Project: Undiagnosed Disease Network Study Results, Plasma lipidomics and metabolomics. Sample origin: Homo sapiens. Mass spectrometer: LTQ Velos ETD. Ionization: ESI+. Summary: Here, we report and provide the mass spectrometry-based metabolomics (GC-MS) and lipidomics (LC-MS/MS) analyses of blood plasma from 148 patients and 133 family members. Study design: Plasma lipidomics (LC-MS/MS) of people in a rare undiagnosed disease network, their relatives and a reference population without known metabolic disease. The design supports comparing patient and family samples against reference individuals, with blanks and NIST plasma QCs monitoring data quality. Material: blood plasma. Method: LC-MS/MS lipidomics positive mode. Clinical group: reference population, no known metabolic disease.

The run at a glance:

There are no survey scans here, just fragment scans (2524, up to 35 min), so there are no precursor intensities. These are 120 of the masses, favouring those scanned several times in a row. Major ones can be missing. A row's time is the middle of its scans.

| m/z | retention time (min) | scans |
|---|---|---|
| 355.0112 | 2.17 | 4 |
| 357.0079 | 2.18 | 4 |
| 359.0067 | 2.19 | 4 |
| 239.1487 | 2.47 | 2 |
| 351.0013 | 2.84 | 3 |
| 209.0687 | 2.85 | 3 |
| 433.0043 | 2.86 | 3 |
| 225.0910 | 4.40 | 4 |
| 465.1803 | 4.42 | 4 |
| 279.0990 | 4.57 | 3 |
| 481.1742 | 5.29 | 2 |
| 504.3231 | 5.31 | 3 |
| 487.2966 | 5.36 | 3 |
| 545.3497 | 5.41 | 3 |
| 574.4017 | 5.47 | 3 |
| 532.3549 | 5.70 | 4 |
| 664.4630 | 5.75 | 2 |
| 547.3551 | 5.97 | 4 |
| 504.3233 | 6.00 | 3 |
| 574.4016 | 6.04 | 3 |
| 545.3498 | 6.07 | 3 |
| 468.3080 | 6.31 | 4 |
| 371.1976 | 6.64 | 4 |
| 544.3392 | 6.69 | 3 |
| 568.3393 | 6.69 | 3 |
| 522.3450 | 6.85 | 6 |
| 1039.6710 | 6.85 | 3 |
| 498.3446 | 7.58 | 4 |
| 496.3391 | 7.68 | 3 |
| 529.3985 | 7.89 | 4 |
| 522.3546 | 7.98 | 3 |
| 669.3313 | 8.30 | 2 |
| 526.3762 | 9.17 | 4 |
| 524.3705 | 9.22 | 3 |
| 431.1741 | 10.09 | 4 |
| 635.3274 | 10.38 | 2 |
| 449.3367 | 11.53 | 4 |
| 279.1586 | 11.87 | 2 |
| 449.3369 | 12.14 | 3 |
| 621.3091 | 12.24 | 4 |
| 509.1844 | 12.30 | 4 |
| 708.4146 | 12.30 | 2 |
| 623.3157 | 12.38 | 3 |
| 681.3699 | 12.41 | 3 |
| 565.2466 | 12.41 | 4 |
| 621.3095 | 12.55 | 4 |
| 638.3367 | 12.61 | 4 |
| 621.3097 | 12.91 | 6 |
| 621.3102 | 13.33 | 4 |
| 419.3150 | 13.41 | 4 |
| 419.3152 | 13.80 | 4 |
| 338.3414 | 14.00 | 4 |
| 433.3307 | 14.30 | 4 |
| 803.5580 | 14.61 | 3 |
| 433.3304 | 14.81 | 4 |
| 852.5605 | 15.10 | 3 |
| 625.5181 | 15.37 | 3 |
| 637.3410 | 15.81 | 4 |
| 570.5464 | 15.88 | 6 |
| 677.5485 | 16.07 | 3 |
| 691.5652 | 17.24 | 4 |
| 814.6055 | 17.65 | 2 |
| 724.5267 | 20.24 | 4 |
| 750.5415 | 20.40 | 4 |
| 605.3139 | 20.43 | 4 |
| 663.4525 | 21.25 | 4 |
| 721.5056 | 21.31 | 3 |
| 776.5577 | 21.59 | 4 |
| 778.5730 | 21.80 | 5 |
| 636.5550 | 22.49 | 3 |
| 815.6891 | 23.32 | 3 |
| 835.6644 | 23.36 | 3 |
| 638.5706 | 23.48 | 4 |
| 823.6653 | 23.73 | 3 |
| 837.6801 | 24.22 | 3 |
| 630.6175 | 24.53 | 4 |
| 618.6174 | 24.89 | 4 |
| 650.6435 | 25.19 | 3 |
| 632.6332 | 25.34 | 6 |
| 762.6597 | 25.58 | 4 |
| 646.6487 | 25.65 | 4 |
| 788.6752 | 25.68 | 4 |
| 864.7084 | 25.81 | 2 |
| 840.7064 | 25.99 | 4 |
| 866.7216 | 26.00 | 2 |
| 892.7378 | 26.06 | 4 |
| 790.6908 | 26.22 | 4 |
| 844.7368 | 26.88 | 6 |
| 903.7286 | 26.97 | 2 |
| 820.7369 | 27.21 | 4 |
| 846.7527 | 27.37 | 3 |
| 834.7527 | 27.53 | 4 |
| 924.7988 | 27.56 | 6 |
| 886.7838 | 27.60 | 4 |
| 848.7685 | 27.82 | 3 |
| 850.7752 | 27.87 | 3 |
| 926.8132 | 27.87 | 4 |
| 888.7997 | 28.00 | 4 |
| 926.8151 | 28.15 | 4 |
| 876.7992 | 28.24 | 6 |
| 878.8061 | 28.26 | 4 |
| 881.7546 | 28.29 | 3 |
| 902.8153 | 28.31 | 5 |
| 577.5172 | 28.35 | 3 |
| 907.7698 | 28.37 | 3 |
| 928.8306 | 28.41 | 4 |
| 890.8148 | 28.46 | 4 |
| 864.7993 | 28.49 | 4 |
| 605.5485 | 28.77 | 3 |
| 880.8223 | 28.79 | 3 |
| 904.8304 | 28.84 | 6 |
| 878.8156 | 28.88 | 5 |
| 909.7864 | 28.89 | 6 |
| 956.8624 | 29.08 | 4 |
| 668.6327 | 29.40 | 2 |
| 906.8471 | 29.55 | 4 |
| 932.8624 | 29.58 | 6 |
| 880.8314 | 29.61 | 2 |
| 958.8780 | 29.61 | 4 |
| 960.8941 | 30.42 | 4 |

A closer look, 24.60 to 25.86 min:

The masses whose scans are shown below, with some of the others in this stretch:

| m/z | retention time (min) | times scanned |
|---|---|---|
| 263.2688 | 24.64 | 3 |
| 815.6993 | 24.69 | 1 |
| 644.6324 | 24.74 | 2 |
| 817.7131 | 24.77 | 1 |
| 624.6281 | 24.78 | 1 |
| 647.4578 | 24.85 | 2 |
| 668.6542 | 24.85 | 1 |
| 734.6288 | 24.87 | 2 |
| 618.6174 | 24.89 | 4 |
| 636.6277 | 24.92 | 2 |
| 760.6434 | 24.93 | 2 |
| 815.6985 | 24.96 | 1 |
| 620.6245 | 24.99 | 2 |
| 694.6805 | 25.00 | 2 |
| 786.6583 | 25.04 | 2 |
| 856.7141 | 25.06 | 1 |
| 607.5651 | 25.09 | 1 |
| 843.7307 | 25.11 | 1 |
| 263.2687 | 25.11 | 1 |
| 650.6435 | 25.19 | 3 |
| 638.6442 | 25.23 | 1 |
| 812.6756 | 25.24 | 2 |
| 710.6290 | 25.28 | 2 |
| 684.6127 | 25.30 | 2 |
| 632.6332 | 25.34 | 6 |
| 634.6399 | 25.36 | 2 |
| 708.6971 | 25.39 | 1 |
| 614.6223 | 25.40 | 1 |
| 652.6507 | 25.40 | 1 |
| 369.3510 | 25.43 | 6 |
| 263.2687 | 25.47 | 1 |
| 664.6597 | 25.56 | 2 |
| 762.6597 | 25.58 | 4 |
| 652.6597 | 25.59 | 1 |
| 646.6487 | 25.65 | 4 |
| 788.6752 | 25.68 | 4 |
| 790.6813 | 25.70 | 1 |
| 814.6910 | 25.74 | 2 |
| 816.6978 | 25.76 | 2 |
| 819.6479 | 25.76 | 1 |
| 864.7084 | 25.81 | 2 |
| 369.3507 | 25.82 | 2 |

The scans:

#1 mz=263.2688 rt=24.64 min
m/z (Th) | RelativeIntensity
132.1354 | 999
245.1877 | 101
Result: Tentative composition C14H35N2O2+. A better scan would help confirm this.

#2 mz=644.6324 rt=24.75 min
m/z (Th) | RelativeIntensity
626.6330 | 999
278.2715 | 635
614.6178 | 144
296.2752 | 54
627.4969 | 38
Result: The ion is C43H82NO2+. A better scan would help confirm this. Some main peaks are unassigned, so the spectrum may be mixed.

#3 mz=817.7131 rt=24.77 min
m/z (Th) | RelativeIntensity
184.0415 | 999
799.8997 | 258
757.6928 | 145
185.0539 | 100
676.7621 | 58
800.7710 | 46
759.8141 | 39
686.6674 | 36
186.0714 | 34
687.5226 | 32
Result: Tentative composition C47H98N2O6P+. A better scan would help confirm this.

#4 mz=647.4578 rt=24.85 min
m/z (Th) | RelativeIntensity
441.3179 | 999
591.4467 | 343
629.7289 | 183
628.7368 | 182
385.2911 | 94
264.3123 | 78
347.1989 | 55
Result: The ion is C42H64O3P+. A better scan would help confirm this.

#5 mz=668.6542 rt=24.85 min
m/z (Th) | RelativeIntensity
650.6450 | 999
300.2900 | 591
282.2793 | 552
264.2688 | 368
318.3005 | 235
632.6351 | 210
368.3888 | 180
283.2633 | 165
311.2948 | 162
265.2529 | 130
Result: Probably Cer 42:0;O3, C42H85NO4, as [M+H]+.
Peaks:
- m/z 264.2688 C18H34N+
- m/z 265.2529 C18H33O+
- m/z 282.2793 C18H36NO+
- m/z 283.2633 C18H35O2+
- m/z 300.2900 C18H38NO2+
- m/z 311.2948 C20H39O2+
- m/z 318.3005 C18H40NO3+
- m/z 368.3888 C24H50NO+
- m/z 632.6351 C42H82NO2+ (loss of 2 H2O)
- m/z 650.6450 C42H84NO3+ (loss of H2O)

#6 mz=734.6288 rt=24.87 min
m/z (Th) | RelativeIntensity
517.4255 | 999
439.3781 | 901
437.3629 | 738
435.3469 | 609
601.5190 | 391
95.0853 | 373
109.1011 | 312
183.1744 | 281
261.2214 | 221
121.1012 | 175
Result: Lipid: TG 42:3 (C45H80O6, [M+NH4]+). Only the total of carbons and double bonds is known.
Peaks:
- m/z 95.0853 C7H11+
- m/z 109.1011 C8H13+
- m/z 121.1012 C9H13+
- m/z 183.1744 C12H23O+
- m/z 261.2214 C18H29O+
- m/z 435.3469 C27H47O4+
- m/z 437.3629 C27H49O4+
- m/z 439.3781 C27H51O4+
- m/z 517.4255 C33H57O4+
- m/z 601.5190 C39H69O4+

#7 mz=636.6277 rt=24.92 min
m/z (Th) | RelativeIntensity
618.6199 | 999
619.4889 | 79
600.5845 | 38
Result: [M+H]+ of Cer 41:1;O2, C41H81NO3.
Peaks:
- m/z 618.6199 C41H80NO2+ (loss of H2O)

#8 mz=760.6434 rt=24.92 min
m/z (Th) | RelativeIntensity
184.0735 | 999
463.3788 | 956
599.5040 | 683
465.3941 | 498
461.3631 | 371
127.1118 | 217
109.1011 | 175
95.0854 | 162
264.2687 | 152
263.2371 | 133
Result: Lipid: TG 44:4 (C47H82O6, [M+NH4]+).
Peaks:
- m/z 95.0854 C7H11+
- m/z 109.1011 C8H13+
- m/z 127.1118 C8H15O+
- m/z 263.2371 C18H31O+
- m/z 264.2687 C18H34N+
- m/z 461.3631 C29H49O4+
- m/z 463.3788 C29H51O4+
- m/z 465.3941 C29H53O4+
- m/z 599.5040 C39H67O4+

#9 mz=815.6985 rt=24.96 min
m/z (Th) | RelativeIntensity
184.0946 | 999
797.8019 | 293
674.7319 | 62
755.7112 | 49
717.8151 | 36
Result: Tentative composition C47H96N2O6P+. A better scan would help confirm this.

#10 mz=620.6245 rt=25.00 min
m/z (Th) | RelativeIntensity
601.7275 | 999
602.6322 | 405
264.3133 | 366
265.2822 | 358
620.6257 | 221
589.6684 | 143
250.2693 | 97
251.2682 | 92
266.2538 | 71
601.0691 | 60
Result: Likely inorganic or metal-containing ion. A better scan would help confirm this.

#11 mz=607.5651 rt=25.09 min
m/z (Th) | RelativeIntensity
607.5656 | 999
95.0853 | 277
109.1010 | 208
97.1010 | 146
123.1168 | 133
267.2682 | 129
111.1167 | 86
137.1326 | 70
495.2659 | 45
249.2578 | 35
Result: The ion is C39H75O4+. Class: Glycerolipids.
Peaks:
- m/z 95.0853 C7H11+
- m/z 97.1010 C7H13+
- m/z 109.1010 C8H13+
- m/z 111.1167 C8H15+
- m/z 123.1168 C9H15+
- m/z 137.1326 C10H17+
- m/z 249.2578 C18H33+
- m/z 267.2682 C18H35O+
- m/z 607.5656 precursor

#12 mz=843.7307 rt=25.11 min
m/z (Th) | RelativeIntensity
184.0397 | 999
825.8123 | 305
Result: Tentative composition C49H100N2O6P+.

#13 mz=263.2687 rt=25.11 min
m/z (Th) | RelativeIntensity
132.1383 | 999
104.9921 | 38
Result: Tentative composition C14H35N2O2+.
Peaks:
- m/z 132.1383 C7H18NO+

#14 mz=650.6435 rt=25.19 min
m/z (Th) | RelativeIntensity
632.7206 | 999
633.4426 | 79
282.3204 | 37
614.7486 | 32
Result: Tentative composition C42H84NO3+. Some main peaks are unassigned, so the spectrum may be mixed.

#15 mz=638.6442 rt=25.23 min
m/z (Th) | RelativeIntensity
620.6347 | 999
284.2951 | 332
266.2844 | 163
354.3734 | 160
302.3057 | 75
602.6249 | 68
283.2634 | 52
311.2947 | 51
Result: Probably Cer 41:0;O2, C41H83NO3, as [M+H]+.
Peaks:
- m/z 266.2844 C18H36N+
- m/z 283.2634 C18H35O2+
- m/z 284.2951 C18H38NO+
- m/z 302.3057 C18H40NO2+
- m/z 311.2947 C20H39O2+
- m/z 354.3734 C23H48NO+
- m/z 602.6249 C41H80NO+ (loss of 2 H2O)
- m/z 620.6347 C41H82NO2+ (loss of H2O)

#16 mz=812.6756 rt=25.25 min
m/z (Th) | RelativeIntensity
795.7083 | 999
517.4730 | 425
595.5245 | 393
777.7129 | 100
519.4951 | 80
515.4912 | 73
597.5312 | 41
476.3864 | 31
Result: Tentative composition C51H90NO6+. Some main peaks are unassigned, so the spectrum may be mixed.

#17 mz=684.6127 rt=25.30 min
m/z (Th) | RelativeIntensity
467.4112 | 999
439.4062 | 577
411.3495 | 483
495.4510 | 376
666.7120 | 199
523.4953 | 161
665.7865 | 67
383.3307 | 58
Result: Tentative composition C41H82NO6+.

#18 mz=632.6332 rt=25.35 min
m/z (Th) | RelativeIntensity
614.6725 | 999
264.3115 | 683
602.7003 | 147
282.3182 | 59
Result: The ion is C42H82NO2+. A better scan would help confirm this. Some main peaks are unassigned, so the spectrum may be mixed.

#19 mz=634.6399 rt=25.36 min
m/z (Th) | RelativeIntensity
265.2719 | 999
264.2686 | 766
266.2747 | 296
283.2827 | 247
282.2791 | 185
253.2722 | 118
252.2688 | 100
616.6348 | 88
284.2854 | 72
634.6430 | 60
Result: Likely inorganic or metal-containing ion. A better scan would help confirm this.

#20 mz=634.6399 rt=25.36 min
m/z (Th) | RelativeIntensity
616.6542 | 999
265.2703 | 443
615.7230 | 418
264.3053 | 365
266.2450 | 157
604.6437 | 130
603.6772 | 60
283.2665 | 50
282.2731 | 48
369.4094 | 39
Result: The ion is C42H82NO2+. What was isolated is the M+2 isotope of that ion.

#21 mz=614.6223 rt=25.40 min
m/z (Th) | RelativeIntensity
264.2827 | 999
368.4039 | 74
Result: Tentative composition C42H80NO+. A better scan would help confirm this.

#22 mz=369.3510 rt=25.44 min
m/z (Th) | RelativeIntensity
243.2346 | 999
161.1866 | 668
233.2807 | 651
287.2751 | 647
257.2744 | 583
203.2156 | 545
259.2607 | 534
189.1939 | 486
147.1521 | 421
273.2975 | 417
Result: The ion is C27H45+. A better scan would help confirm this. Some main peaks are unassigned, so the spectrum may be mixed.

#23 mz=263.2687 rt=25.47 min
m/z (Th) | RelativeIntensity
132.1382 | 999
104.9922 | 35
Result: Tentative composition C14H35N2O2+.
Peaks:
- m/z 132.1382 C7H18NO+

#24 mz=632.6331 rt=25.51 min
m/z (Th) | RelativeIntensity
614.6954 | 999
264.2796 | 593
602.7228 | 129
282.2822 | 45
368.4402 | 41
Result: Tentative composition C42H82NO2+. A better scan would help confirm this. Some main peaks are unassigned, so the spectrum may be mixed.

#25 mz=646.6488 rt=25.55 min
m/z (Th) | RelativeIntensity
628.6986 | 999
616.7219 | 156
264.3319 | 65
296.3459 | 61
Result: The ion is C43H84NO2+. A better scan would help confirm this. Some main peaks are unassigned, so the spectrum may be mixed.

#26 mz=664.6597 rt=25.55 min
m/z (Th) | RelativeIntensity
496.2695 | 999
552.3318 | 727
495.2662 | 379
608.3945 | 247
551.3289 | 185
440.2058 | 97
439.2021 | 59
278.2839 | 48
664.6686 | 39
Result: Tentative composition C43H86NO3+. Some main peaks are unassigned, so the spectrum may be mixed.

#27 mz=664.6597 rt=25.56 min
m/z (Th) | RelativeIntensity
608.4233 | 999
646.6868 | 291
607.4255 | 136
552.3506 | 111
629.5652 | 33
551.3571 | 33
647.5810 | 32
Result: The ion is C43H86NO3+. A better scan would help confirm this. Some main peaks are unassigned, so the spectrum may be mixed.

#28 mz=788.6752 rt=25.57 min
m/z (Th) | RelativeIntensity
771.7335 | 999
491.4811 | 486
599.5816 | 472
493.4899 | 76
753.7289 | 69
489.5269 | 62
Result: Tentative composition C49H90NO6+. Some main peaks are unassigned, so the spectrum may be mixed.

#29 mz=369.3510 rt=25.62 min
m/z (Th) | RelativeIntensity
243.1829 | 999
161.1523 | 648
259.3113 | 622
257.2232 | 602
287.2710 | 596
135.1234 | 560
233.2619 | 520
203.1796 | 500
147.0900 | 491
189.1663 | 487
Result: The ion is C27H45+. A better scan would help confirm this.

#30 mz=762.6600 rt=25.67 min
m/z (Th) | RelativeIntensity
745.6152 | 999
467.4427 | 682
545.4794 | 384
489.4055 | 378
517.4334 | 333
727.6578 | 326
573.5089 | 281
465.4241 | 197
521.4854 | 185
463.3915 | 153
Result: Tentative composition C47H88NO6+.

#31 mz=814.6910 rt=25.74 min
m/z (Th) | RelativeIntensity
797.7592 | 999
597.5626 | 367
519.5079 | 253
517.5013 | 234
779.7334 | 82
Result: Tentative composition C51H92NO6+. A better scan would help confirm this. Some main peaks are unassigned, so the spectrum may be mixed.

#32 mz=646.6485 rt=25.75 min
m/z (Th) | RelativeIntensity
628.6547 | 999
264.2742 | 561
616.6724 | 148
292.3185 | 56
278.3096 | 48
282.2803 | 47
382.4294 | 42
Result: The ion is C43H84NO2+. A better scan would help confirm this. Some main peaks are unassigned, so the spectrum may be mixed.

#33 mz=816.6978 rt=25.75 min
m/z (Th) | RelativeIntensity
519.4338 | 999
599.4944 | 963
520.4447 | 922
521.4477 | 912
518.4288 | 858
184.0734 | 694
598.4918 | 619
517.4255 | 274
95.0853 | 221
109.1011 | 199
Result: By mass alone: 109.1011 C8H13+, 95.0853 C7H11+. No formula scored well. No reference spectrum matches.

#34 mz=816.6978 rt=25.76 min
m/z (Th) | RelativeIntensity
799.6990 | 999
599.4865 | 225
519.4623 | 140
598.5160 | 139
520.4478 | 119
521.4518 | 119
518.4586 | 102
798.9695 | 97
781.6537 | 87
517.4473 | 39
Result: Tentative composition C51H92NO6+. What was isolated is the M+2 isotope of that ion.

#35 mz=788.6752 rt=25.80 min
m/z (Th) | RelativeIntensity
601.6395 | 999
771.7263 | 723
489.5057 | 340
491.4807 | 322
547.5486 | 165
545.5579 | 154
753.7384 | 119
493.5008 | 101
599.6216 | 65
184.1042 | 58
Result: Tentative composition C49H90NO6+. A better scan would help confirm this.

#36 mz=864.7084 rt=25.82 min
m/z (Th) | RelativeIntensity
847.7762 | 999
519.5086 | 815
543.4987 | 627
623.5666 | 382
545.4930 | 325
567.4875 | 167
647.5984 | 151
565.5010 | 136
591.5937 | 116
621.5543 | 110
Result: Tentative composition C55H94NO6+. A better scan would help confirm this.

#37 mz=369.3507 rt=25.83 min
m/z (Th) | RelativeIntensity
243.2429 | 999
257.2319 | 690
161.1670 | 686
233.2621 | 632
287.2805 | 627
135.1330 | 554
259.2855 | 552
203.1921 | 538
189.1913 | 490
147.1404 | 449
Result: Tentative composition C27H45+. A better scan would help confirm this. Some main peaks are unassigned, so the spectrum may be mixed.

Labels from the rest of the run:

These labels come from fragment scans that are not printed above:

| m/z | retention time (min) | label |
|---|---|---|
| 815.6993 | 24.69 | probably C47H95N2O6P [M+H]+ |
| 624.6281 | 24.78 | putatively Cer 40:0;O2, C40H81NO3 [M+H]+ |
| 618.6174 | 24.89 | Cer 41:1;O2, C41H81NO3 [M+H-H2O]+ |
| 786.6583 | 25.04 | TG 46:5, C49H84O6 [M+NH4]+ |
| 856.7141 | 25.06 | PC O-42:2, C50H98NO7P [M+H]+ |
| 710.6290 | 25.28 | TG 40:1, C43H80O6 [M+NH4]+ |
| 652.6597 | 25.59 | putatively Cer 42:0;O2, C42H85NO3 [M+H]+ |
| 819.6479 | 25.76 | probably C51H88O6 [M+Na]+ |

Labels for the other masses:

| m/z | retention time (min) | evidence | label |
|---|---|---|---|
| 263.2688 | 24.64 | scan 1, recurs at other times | tentatively C14H35N2O2+ (perhaps background, or a peak's tail) |
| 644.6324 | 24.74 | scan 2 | probably C43H82NO2+ (the spectrum may be mixed) |
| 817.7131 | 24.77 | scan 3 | tentatively C47H98N2O6P+ |
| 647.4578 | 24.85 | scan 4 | probably C42H64O3P+ |
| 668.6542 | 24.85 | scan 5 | likely Cer 42:0;O3, C42H85NO4 [M+H]+ |
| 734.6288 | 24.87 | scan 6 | TG 42:3, C45H80O6 [M+NH4]+ |
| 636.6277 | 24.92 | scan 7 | Cer 41:1;O2, C41H81NO3 [M+H]+ |
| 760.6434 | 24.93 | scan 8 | TG 44:4, C47H82O6 [M+NH4]+ |
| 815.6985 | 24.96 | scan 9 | tentatively C47H96N2O6P+ |
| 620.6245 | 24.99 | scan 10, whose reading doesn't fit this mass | unknown |
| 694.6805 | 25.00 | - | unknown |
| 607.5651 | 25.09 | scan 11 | C39H75O4+ |
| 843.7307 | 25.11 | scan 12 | tentatively C49H100N2O6P+ |
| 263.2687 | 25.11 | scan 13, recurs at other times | tentatively C14H35N2O2+ (perhaps background, or a peak's tail) |
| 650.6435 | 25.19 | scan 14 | tentatively C42H84NO3+ (the spectrum may be mixed) |
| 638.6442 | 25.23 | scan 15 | likely Cer 41:0;O2, C41H83NO3 [M+H]+ |
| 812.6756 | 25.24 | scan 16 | tentatively C51H90NO6+ (the spectrum may be mixed) |
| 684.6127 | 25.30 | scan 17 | tentatively C41H82NO6+ |
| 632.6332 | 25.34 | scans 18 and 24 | probably C42H82NO2+ (the spectrum may be mixed) |
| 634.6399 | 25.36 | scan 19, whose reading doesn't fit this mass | unknown |
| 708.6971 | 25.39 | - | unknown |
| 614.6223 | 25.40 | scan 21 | tentatively C42H80NO+ |
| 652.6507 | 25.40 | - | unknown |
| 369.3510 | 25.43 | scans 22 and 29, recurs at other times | probably C27H45+ (the spectrum may be mixed) (perhaps background, or a peak's tail) |
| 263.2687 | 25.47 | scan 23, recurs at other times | tentatively C14H35N2O2+ (perhaps background, or a peak's tail) |
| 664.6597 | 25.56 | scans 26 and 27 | tentatively C43H86NO3+ (the spectrum may be mixed) |
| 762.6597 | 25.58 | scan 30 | tentatively C47H88NO6+ |
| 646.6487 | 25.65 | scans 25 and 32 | probably C43H84NO2+ (the spectrum may be mixed) |
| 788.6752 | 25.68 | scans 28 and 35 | tentatively C49H90NO6+ (the spectrum may be mixed) |
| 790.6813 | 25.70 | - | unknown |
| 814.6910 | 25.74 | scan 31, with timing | probably [M+NH4]+ of the molecule that gives 819.6479 (C51H88O6) |
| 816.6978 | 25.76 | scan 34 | perhaps an isotope peak of C51H92NO6+ |
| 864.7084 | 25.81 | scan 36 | tentatively C55H94NO6+ |
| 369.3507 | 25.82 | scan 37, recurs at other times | tentatively C27H45+ (the spectrum may be mixed) (perhaps background, or a peak's tail) |

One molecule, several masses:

- At 25.76 min, 2 masses probably come from one molecule, C51H88O6: 819.6479 [M+Na]+ and 814.6910 [M+NH4]+.